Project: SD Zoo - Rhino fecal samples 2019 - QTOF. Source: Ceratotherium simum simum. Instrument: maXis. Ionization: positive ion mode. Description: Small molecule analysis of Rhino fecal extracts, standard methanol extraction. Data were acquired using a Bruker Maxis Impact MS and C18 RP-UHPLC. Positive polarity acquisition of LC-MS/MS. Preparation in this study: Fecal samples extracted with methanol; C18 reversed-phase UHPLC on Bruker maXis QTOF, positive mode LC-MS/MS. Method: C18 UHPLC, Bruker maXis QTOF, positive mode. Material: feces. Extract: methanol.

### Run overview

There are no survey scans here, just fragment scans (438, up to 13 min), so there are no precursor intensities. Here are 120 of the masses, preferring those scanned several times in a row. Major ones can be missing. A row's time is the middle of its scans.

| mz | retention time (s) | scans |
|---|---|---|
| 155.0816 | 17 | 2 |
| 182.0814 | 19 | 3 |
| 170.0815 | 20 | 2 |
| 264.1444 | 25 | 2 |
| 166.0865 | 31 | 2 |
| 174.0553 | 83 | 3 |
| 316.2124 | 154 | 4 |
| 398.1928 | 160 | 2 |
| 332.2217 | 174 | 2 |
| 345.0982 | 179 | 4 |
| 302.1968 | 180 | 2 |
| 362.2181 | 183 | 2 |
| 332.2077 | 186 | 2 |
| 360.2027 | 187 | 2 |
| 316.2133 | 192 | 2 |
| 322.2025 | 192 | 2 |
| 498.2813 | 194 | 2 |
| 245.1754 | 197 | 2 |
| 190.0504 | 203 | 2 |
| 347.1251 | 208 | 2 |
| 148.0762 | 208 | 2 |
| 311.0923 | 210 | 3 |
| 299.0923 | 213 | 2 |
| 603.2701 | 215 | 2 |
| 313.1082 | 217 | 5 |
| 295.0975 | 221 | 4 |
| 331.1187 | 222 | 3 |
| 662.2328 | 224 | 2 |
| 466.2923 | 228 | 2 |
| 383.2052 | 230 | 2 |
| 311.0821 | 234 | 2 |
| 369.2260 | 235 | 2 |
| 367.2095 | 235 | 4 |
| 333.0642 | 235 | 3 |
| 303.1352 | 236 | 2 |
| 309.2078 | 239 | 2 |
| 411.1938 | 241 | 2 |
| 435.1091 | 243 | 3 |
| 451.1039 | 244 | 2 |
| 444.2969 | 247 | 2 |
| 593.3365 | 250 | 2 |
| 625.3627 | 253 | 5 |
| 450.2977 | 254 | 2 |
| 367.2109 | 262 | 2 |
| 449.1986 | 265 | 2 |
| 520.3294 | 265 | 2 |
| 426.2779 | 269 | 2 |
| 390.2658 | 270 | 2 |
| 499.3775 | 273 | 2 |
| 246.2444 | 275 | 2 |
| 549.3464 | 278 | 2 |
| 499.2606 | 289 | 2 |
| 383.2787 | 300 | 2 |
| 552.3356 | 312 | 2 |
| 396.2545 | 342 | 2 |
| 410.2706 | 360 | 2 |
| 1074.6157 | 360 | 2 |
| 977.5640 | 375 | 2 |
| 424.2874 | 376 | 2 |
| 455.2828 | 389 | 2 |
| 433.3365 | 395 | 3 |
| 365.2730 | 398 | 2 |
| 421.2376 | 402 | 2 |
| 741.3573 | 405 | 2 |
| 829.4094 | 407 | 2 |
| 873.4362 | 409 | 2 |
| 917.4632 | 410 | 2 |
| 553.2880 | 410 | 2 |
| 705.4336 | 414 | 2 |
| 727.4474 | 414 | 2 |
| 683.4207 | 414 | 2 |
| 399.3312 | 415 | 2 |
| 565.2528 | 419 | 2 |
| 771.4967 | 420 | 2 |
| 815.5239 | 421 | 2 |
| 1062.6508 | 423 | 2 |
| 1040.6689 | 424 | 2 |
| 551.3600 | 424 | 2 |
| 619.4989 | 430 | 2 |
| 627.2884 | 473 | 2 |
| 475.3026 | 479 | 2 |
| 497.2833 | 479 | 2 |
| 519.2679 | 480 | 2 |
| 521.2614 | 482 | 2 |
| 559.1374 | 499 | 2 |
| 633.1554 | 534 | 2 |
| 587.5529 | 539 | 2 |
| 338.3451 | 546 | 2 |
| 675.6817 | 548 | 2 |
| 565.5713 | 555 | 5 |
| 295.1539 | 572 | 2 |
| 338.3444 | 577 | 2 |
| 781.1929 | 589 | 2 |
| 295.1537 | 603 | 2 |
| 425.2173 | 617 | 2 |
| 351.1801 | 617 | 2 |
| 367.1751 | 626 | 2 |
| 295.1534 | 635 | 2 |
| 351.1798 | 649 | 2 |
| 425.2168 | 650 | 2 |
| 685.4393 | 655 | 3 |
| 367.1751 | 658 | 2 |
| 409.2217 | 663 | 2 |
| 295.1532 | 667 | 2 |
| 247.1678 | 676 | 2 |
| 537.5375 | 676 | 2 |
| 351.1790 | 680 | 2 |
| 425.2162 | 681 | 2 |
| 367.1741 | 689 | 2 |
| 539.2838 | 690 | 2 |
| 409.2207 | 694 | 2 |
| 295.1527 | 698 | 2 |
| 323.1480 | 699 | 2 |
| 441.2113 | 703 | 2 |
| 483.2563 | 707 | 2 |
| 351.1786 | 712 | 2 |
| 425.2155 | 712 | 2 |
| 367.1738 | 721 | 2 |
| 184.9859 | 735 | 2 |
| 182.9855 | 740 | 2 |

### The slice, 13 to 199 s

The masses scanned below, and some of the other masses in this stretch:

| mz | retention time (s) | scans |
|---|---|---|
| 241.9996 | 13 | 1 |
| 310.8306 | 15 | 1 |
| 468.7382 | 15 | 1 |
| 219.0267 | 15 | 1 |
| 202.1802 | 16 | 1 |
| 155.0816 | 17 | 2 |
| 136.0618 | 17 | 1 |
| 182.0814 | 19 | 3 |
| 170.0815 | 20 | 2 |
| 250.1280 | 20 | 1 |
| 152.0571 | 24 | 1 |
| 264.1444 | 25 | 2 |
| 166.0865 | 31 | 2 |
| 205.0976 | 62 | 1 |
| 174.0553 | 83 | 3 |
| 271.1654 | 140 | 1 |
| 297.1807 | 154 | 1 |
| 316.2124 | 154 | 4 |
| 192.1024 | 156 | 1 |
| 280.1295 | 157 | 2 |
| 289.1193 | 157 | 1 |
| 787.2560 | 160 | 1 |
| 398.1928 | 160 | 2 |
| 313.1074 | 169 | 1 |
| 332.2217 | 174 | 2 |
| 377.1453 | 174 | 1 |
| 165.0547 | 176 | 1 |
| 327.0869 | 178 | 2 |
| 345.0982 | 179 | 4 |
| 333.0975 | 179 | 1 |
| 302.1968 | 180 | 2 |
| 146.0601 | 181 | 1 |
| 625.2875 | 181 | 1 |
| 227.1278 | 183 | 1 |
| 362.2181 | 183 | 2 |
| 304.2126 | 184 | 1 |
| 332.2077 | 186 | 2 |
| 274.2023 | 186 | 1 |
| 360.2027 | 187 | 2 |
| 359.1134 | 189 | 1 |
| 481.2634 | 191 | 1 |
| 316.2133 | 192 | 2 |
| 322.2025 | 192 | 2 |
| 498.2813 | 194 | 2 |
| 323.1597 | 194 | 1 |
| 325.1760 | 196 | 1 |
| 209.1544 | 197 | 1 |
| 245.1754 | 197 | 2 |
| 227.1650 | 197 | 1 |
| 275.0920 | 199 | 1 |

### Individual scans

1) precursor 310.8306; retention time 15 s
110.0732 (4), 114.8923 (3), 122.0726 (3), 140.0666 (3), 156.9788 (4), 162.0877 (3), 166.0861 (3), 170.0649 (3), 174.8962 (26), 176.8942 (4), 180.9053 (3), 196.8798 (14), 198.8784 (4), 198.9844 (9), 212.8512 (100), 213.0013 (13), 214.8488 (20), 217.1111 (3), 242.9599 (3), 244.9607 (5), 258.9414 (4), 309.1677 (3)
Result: Reads as inorganic or metal-containing ion. Confidence 0.80.

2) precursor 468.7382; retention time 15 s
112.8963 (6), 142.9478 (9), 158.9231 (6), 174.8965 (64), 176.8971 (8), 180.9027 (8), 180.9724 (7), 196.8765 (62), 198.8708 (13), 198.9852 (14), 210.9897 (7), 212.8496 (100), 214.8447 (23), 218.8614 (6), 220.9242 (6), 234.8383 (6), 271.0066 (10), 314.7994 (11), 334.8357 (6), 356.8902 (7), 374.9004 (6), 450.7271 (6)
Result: Reads as inorganic or metal-containing ion. Confidence 0.80.

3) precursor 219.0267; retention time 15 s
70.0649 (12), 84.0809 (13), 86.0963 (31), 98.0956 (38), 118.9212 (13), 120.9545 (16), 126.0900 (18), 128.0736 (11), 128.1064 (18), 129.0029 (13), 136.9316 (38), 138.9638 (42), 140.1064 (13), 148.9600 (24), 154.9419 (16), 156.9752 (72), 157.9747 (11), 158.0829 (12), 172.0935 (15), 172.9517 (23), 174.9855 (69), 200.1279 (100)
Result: Reads as inorganic or metal-containing ion. A better scan would help confirm this. Confidence 0.77.

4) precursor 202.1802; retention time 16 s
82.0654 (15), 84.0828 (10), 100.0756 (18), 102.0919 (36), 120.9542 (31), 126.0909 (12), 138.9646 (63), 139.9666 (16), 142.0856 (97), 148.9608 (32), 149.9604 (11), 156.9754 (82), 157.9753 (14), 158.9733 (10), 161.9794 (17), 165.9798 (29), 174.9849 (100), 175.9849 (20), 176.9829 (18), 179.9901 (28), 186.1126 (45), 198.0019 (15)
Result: Ion formula probably C11H24NO2+. A better scan would help confirm this. Much of the strong signal is not assigned to this ion.

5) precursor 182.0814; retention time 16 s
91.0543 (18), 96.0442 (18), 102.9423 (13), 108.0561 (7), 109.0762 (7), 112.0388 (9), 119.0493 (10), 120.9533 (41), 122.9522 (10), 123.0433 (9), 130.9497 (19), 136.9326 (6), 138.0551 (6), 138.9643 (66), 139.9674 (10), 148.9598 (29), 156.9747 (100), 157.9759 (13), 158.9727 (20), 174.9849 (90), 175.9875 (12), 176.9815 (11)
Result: C9H12NO3+; most likely C9H11NO3 as [M+H]+. No structure assigned. Much of the strong signal is not assigned to this ion.

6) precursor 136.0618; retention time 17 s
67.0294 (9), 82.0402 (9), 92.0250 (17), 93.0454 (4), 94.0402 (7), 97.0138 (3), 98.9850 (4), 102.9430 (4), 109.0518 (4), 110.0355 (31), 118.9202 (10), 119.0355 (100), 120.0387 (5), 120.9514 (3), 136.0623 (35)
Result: Ion formula probably C4H10NO4+. Confidence 0.87.
Assigned peaks:
m/z 109.0518 C3H9O4+
m/z 119.0355 C4H7O4+
m/z 136.0623 precursor

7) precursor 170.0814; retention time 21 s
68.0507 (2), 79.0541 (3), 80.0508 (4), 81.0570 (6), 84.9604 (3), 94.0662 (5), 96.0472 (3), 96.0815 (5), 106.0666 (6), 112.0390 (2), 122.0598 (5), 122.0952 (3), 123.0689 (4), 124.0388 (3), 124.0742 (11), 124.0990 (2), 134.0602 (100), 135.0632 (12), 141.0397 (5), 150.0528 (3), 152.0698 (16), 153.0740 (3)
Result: [M+H]+ of C8H11NO3, probably pyridoxine, Cc1ncc(CO)c(CO)c1O. Confidence 0.90. Class: Pyridines and derivatives.
Structure candidates for C8H11NO3 [M+H]+, most likely first:
pyridoxine, Cc1ncc(CO)c(CO)c1O (0.90)
other (0.10)
Assigned peaks:
m/z 94.0662 C6H8N+
m/z 96.0815 C6H10N+
m/z 106.0666 C7H8N+
m/z 122.0598 C7H8NO+
m/z 134.0602 C8H8NO+
m/z 152.0698 C8H10NO2+

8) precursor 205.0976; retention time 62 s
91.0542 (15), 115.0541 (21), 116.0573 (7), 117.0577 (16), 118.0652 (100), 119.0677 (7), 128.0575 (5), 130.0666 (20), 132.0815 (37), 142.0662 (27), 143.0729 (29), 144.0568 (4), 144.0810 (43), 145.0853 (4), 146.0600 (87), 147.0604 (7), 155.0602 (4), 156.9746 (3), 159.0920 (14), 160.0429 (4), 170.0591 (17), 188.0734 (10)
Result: [M+H]+ of C11H12N2O2, probably Tryptophan, NC(Cc1c[nH]c2ccccc12)C(=O)O. Confidence 0.72.
Structure candidates for C11H12N2O2 [M+H]+, most likely first:
Tryptophan, NC(Cc1c[nH]c2ccccc12)C(=O)O (0.72)
other (0.28)
Assigned peaks:
m/z 91.0542 C7H7+
m/z 115.0541 C9H7+
m/z 118.0652 C8H8N+
m/z 130.0666 C9H8N+ indolylmethyl (quinolinium)
m/z 132.0815 C9H10N+
m/z 142.0662 C10H8N+
m/z 144.0810 C10H10N+
m/z 146.0600 C9H8NO+
m/z 159.0920 C10H11N2+ tryptophan immonium
m/z 170.0591 C11H8NO+
m/z 188.0734 C11H10NO2+

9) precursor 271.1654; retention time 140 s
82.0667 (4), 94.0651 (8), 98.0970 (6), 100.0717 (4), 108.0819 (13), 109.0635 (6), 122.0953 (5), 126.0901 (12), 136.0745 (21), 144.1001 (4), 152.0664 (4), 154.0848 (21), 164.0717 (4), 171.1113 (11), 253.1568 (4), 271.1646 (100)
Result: C13H23N2O4+; most likely C13H22N2O4 as [M+H]+. No structure assigned. Confidence 0.75.
Structure candidates for C13H22N2O4 [M+H]+, most likely first:
O=C(O)CCCCN=CCC=NCCCCC(=O)O (in silico) (0.10)
other (0.90)
Assigned peaks:
m/z 82.0667 C5H8N+
m/z 94.0651 C6H8N+
m/z 98.0970 C6H12N+
m/z 108.0819 C7H10N+
m/z 109.0635 C7H9O+
m/z 122.0953 C8H12N+
m/z 126.0901 C7H12NO+
m/z 253.1568 C13H21N2O3+
m/z 271.1646 precursor

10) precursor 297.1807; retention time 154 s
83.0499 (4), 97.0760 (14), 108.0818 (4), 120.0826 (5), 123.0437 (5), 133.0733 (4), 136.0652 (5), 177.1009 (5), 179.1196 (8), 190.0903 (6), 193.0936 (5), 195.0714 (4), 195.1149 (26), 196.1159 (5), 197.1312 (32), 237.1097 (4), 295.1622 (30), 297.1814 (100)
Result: Ion formula probably C15H25N2O4+. Confidence 0.80.
Assigned peaks:
m/z 83.0499 C5H7O+
m/z 97.0760 C5H9N2+
m/z 108.0818 C7H10N+
m/z 120.0826 C8H10N+
m/z 123.0437 C7H7O2+
m/z 179.1196 C10H15N2O+
m/z 195.1149 C10H15N2O2+
m/z 197.1312 C10H17N2O2+
m/z 297.1814 precursor

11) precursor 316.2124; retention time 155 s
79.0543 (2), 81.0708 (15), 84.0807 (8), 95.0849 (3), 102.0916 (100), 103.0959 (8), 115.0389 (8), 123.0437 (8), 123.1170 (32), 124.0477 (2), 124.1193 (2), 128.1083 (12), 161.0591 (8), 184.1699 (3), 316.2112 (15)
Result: C16H30NO5+; most likely C16H29NO5 as [M+H]+. No structure assigned. Confidence 0.89. Class: Fatty Acyls.
Structure candidates for C16H29NO5 [M+H]+, most likely first:
COC(=O)CCC(=O)OCCN1C(C)(C)CC(O)CC1(C)C (0.11)
CC1(C)CC(OC(=O)CCCC(=O)O)CC(C)(C)N1CCO (in silico) (0.03)
COC(=O)CCC(=O)OC1CC(C)(C)N(CCO)C(C)(C)C1 (in silico) (0.03)
other (0.83)
Assigned peaks:
m/z 81.0708 C6H9+
m/z 84.0807 C5H10N+
m/z 102.0916 C5H12NO+
m/z 115.0389 C5H7O3+
m/z 123.0437 C7H7O2+
m/z 123.1170 C9H15+
m/z 128.1083 C7H14NO+
m/z 161.0591 C10H9O2+
m/z 316.2112 precursor

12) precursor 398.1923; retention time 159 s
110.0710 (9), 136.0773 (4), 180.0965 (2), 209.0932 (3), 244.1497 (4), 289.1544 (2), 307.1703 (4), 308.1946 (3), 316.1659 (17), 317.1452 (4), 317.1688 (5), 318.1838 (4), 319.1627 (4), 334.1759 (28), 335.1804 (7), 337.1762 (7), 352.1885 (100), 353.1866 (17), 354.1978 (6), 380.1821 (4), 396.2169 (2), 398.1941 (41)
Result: Ion formula probably C18H28N3O7+. Confidence 0.64.
Assigned peaks:
m/z 110.0710 C5H8N3+
m/z 316.1659 C17H22N3O3+
m/z 334.1759 C17H24N3O4+
m/z 337.1762 C17H25N2O5+
m/z 352.1885 C17H26N3O5+
m/z 398.1941 precursor

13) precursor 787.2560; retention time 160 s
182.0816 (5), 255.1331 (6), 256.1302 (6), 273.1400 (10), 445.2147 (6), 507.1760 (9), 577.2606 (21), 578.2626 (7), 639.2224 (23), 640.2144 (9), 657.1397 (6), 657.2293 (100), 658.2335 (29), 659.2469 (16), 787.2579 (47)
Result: Ion formula probably C31H44N6O16P+.

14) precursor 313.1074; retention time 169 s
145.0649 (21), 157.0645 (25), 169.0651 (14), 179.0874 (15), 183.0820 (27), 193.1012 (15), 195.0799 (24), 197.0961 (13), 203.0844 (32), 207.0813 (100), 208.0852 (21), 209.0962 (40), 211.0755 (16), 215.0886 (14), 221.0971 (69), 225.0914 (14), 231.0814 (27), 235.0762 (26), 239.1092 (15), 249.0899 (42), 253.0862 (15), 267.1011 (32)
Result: C18H17O5+; most likely C18H16O5 as [M+H]+. No structure assigned. Confidence 0.85.
Assigned peaks:
m/z 145.0649 C10H9O+
m/z 157.0645 C11H9O+
m/z 169.0651 C12H9O+
m/z 179.0874 C14H11+
m/z 183.0820 C13H11O+
m/z 193.1012 C15H13+
m/z 195.0799 C14H11O+
m/z 197.0961 C14H13O+
m/z 203.0844 C16H11+
m/z 207.0813 C15H11O+
m/z 209.0962 C15H13O+
m/z 211.0755 C14H11O2+
m/z 215.0886 C17H11+
m/z 221.0971 C16H13O+
m/z 225.0914 C15H13O2+
m/z 231.0814 C17H11O+
m/z 235.0762 C16H11O2+
m/z 239.1092 C16H15O2+
m/z 249.0899 C17H13O2+
m/z 253.0862 C16H13O3+
m/z 267.1011 C17H15O3+

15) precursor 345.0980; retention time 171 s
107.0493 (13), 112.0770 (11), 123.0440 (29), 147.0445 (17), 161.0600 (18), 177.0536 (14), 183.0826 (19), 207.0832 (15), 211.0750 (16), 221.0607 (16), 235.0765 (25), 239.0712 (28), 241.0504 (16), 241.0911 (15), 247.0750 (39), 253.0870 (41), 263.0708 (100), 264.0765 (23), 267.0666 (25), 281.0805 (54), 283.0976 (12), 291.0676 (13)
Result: C18H17O7+; most likely C18H16O7 as [M+H]+. No structure assigned. Confidence 0.81.
Assigned peaks:
m/z 107.0493 C7H7O+
m/z 123.0440 C7H7O2+
m/z 147.0445 C9H7O2+
m/z 161.0600 C10H9O2+
m/z 177.0536 C10H9O3+
m/z 183.0826 C13H11O+
m/z 207.0832 C15H11O+
m/z 211.0750 C14H11O2+
m/z 221.0607 C15H9O2+
m/z 235.0765 C16H11O2+
m/z 239.0712 C15H11O3+
m/z 241.0504 C14H9O4+
m/z 247.0750 C17H11O2+
m/z 253.0870 C16H13O3+
m/z 263.0708 C17H11O3+
m/z 267.0666 C16H11O4+
m/z 281.0805 C17H13O4+
m/z 283.0976 C17H15O4+
m/z 291.0676 C18H11O4+

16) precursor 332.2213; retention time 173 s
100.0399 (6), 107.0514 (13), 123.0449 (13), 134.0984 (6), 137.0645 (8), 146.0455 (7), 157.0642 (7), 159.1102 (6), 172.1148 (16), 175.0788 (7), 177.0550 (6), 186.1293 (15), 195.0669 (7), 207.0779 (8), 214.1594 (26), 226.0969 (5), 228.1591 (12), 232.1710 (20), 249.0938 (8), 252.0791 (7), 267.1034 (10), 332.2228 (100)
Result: Ion formula probably C20H30NO3+. A better scan would help confirm this. Confidence 0.79.
Assigned peaks:
m/z 100.0399 C4H6NO2+
m/z 107.0514 C7H7O+
m/z 123.0449 C7H7O2+
m/z 134.0984 C9H12N+
m/z 157.0642 C11H9O+
m/z 172.1148 C12H14N+
m/z 177.0550 C10H9O3+
m/z 186.1293 C13H16N+
m/z 214.1594 C15H20N+
m/z 228.1591 C12H22NO3+
m/z 232.1710 C15H22NO+
m/z 332.2228 precursor

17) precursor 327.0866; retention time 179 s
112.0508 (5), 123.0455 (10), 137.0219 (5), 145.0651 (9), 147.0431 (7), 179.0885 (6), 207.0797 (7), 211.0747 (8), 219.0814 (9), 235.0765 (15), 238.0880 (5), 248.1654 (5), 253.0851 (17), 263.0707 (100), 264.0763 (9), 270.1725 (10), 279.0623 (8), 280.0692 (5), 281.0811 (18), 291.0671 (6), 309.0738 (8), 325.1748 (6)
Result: Comes out with scan 15, and the two masses fit one molecule, C18H16O7, as [M+H]+ there and [M+H-H2O]+ here. So this ion is probably C18H15O6+.
Assigned peaks:
m/z 123.0455 C7H7O2+
m/z 145.0651 C10H9O+
m/z 147.0431 C9H7O2+
m/z 179.0885 C14H11+
m/z 207.0797 C15H11O+
m/z 211.0747 C14H11O2+
m/z 219.0814 C16H11O+
m/z 235.0765 C16H11O2+
m/z 253.0851 C16H13O3+
m/z 263.0707 C17H11O3+
m/z 281.0811 C17H13O4+
m/z 291.0671 C18H11O4+
m/z 309.0738 C18H13O5+

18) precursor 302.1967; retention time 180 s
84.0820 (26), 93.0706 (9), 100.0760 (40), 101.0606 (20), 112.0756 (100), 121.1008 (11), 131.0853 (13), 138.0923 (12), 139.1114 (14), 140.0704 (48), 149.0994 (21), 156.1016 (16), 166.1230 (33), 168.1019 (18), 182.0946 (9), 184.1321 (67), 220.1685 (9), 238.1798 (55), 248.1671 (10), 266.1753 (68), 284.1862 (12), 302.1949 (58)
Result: C15H28NO5+; most likely C15H27NO5 as [M+H]+. No structure assigned. Confidence 0.79.
Assigned peaks:
m/z 84.0820 C5H10N+
m/z 93.0706 C7H9+
m/z 100.0760 C5H10NO+
m/z 101.0606 C5H9O2+
m/z 112.0756 C6H10NO+
m/z 121.1008 C9H13+
m/z 131.0853 C10H11+
m/z 138.0923 C8H12NO+
m/z 139.1114 C9H15O+
m/z 140.0704 C7H10NO2+
m/z 156.1016 C8H14NO2+
m/z 166.1230 C10H16NO+
m/z 168.1019 C9H14NO2+
m/z 184.1321 C10H18NO2+
m/z 238.1798 C14H24NO2+
m/z 248.1671 C15H22NO2+
m/z 266.1753 C15H24NO3+
m/z 284.1862 C15H26NO4+
m/z 302.1949 precursor

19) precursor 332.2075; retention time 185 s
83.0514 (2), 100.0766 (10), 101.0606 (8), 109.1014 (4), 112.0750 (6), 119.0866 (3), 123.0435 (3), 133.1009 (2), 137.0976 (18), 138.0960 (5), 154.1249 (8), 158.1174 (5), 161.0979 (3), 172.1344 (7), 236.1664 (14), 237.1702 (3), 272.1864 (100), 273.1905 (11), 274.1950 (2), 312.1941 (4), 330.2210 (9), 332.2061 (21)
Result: C16H30NO6+; most likely C16H29NO6 as [M+H]+. No structure assigned. Confidence 0.76.
Assigned peaks:
m/z 100.0766 C5H10NO+
m/z 101.0606 C5H9O2+
m/z 109.1014 C8H13+
m/z 112.0750 C6H10NO+
m/z 137.0976 C9H13O+
m/z 154.1249 C9H16NO+
m/z 158.1174 C8H16NO2+
m/z 172.1344 C9H18NO2+
m/z 236.1664 C14H22NO2+
m/z 272.1864 C14H26NO4+
m/z 332.2061 precursor

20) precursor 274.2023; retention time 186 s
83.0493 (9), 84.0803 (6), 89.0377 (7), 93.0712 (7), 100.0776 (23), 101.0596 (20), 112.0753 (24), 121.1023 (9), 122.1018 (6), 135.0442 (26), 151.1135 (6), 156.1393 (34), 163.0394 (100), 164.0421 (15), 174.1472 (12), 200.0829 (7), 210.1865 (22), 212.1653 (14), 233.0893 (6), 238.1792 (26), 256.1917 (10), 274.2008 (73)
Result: C14H28NO4+; most likely C14H27NO4 as [M+H]+. No structure assigned. Confidence 0.96.
Structure candidates for C14H27NO4 [M+H]+, most likely first:
O=C(O)CCCCCCCCNCCCCC(=O)O (in silico) (0.16)
other (0.84)
Assigned peaks:
m/z 83.0493 C5H7O+
m/z 84.0803 C5H10N+
m/z 89.0377 C7H5+
m/z 93.0712 C7H9+
m/z 100.0776 C5H10NO+
m/z 101.0596 C5H9O2+
m/z 112.0753 C6H10NO+
m/z 121.1023 C9H13+
m/z 135.0442 C8H7O2+
m/z 156.1393 C9H18NO+
m/z 210.1865 C13H24NO+
m/z 212.1653 C12H22NO2+
m/z 238.1792 C14H24NO2+
m/z 256.1917 C14H26NO3+
m/z 274.2008 precursor

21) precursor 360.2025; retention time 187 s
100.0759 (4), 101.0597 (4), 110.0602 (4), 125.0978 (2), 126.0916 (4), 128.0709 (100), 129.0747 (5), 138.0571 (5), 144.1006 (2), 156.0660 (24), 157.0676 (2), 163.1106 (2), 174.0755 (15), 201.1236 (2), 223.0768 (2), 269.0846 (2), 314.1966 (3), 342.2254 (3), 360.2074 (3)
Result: C17H30NO7+; most likely C17H29NO7 as [M+H]+. No structure assigned. Confidence 0.87.
Assigned peaks:
m/z 110.0602 C6H8NO+
m/z 128.0709 C6H10NO2+
m/z 138.0571 C7H8NO2+
m/z 156.0660 C7H10NO3+
m/z 174.0755 C7H12NO4+
m/z 360.2074 precursor

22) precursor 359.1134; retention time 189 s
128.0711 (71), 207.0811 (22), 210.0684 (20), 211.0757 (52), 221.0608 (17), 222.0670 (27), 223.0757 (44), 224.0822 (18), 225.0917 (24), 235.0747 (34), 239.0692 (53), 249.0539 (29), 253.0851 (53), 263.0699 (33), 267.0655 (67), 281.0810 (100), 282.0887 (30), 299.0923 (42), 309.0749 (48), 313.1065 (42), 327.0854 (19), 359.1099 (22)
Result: C19H19O7+; most likely C19H18O7 as [M+H]+. No structure assigned. Confidence 0.74.
Structure candidates for C19H18O7 [M+H]+, most likely first:
Spectomycin A2, COC(=CC(=O)O)C1c2cc3cccc(O)c3c(O)c2C(=O)CC1(C)O (0.30)
B-norviridin enol, COC1C(=O)C(=CO)C2(O)C(=O)c3c(ccc4c3CCC4=O)C2(C)C1O (0.19)
other (0.51)
Assigned peaks:
m/z 207.0811 C15H11O+
m/z 211.0757 C14H11O2+
m/z 221.0608 C15H9O2+
m/z 223.0757 C15H11O2+
m/z 225.0917 C15H13O2+
m/z 235.0747 C16H11O2+
m/z 239.0692 C15H11O3+
m/z 249.0539 C16H9O3+
m/z 253.0851 C16H13O3+
m/z 263.0699 C17H11O3+
m/z 267.0655 C16H11O4+
m/z 281.0810 C17H13O4+
m/z 299.0923 C17H15O5+
m/z 309.0749 C18H13O5+
m/z 313.1065 C18H17O5+
m/z 327.0854 C18H15O6+

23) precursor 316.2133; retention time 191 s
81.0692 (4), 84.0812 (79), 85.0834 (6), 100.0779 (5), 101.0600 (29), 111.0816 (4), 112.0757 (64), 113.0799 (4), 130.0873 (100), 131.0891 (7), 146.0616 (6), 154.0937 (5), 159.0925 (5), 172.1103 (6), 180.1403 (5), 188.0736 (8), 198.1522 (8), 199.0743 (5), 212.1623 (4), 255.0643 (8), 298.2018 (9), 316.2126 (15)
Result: Ion formula probably C16H30NO5+. Confidence 0.82.
Assigned peaks:
m/z 81.0692 C6H9+
m/z 84.0812 C5H10N+
m/z 100.0779 C5H10NO+
m/z 101.0600 C5H9O2+
m/z 111.0816 C7H11O+
m/z 112.0757 C6H10NO+
m/z 130.0873 C6H12NO2+
m/z 146.0616 C9H8NO+
m/z 180.1403 C11H18NO+
m/z 298.2018 C16H28NO4+
m/z 316.2126 precursor

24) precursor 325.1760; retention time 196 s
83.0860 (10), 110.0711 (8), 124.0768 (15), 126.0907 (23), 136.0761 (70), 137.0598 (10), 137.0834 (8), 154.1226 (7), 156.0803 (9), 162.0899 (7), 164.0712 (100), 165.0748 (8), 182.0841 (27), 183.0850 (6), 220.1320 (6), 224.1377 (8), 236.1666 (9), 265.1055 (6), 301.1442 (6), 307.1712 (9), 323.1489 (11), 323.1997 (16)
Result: Ion formula probably C16H25N2O5+. A better scan would help confirm this. Confidence 0.81.
Assigned peaks:
m/z 83.0860 C6H11+
m/z 124.0768 C7H10NO+
m/z 126.0907 C7H12NO+
m/z 136.0761 C8H10NO+
m/z 137.0598 C8H9O2+
m/z 154.1226 C9H16NO+
m/z 156.0803 C11H10N+
m/z 164.0712 C9H10NO2+
m/z 182.0841 C9H12NO3+
m/z 236.1666 C14H22NO2+
m/z 265.1055 C14H17O5+

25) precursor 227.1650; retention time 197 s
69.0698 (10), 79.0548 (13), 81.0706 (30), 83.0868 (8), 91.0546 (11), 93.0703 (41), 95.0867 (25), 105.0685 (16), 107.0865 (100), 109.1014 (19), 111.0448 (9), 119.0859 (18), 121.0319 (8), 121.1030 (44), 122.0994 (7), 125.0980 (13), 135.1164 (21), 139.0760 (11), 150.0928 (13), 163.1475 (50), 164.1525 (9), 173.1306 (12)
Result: C13H23O3+; most likely C13H22O3 as [M+H]+. No structure assigned. Confidence 0.76.
Assigned peaks:
m/z 69.0698 C5H9+
m/z 79.0548 C6H7+
m/z 81.0706 C6H9+
m/z 83.0868 C6H11+
m/z 91.0546 C7H7+
m/z 93.0703 C7H9+
m/z 95.0867 C7H11+
m/z 105.0685 C8H9+
m/z 107.0865 C8H11+
m/z 109.1014 C8H13+
m/z 111.0448 C6H7O2+
m/z 119.0859 C9H11+
m/z 121.1030 C9H13+
m/z 125.0980 C8H13O+
m/z 135.1164 C10H15+
m/z 139.0760 C8H11O2+
m/z 163.1475 C12H19+

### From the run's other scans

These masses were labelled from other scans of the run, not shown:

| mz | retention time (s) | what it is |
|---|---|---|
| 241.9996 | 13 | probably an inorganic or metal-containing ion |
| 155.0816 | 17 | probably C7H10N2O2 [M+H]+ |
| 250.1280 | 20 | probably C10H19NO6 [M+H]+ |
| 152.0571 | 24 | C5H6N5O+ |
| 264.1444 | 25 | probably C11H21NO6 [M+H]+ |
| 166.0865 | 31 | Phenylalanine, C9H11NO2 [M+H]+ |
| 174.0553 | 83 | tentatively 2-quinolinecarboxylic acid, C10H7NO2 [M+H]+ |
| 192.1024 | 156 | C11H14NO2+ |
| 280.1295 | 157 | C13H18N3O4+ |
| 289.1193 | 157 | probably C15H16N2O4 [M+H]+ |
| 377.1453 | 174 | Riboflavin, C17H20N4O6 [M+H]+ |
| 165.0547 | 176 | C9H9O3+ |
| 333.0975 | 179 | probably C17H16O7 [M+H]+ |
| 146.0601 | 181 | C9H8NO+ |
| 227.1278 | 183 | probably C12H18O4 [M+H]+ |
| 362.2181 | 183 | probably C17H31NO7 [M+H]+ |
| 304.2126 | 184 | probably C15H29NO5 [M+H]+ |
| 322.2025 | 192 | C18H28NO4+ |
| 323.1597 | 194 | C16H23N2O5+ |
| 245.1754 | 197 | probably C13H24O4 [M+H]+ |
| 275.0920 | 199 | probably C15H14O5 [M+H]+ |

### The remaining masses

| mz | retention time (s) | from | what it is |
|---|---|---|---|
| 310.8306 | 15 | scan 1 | probably an inorganic or metal-containing ion |
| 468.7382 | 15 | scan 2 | probably an inorganic or metal-containing ion |
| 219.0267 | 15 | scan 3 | probably an inorganic or metal-containing ion |
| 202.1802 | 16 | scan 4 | tentatively C11H24NO2+ (the spectrum may be mixed) |
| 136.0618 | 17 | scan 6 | tentatively C4H10NO4+ |
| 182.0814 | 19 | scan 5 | probably C9H11NO3 [M+H]+ (the spectrum may be mixed) |
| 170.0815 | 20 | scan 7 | likely pyridoxine, C8H11NO3 [M+H]+ |
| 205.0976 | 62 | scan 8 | likely Tryptophan, C11H12N2O2 [M+H]+ |
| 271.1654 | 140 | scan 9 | probably C13H22N2O4 [M+H]+ |
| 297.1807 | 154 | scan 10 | tentatively C15H25N2O4+ |
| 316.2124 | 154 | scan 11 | probably C16H29NO5 [M+H]+ |
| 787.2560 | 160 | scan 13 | tentatively C31H44N6O16P+ |
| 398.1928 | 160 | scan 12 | tentatively C18H28N3O7+ |
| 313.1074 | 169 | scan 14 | probably C18H16O5 [M+H]+ |
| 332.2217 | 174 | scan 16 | tentatively C20H30NO3+ |
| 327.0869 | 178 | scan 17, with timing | probably [M+H-H2O]+ of the molecule that gives 345.0982 (C18H16O7) |
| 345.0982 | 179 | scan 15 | probably C18H16O7 [M+H]+ |
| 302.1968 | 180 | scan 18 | probably C15H27NO5 [M+H]+ |
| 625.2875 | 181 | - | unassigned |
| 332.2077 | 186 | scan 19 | probably C16H29NO6 [M+H]+ |
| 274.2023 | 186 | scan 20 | probably C14H27NO4 [M+H]+ |
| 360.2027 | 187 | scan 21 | probably C17H29NO7 [M+H]+ |
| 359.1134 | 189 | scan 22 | probably C19H18O7 [M+H]+ |
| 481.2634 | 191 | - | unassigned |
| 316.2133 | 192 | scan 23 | tentatively C16H30NO5+ |
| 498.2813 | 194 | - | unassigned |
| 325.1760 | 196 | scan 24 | tentatively C16H25N2O5+ |
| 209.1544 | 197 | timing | probably [M+H-2H2O]+ of the molecule that gives 245.1754 (C13H24O4) |
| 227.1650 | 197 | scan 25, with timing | probably [M+H-H2O]+ of the molecule that gives 245.1754 (C13H24O4) |

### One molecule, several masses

- At 179 s, 2 masses probably come from one molecule, C18H16O7: 345.0982 [M+H]+ and 327.0869 [M+H-H2O]+.
- At 197 s, 3 masses probably come from one molecule, C13H24O4: 245.1754 [M+H]+, 227.1650 [M+H-H2O]+ and 209.1544 [M+H-2H2O]+.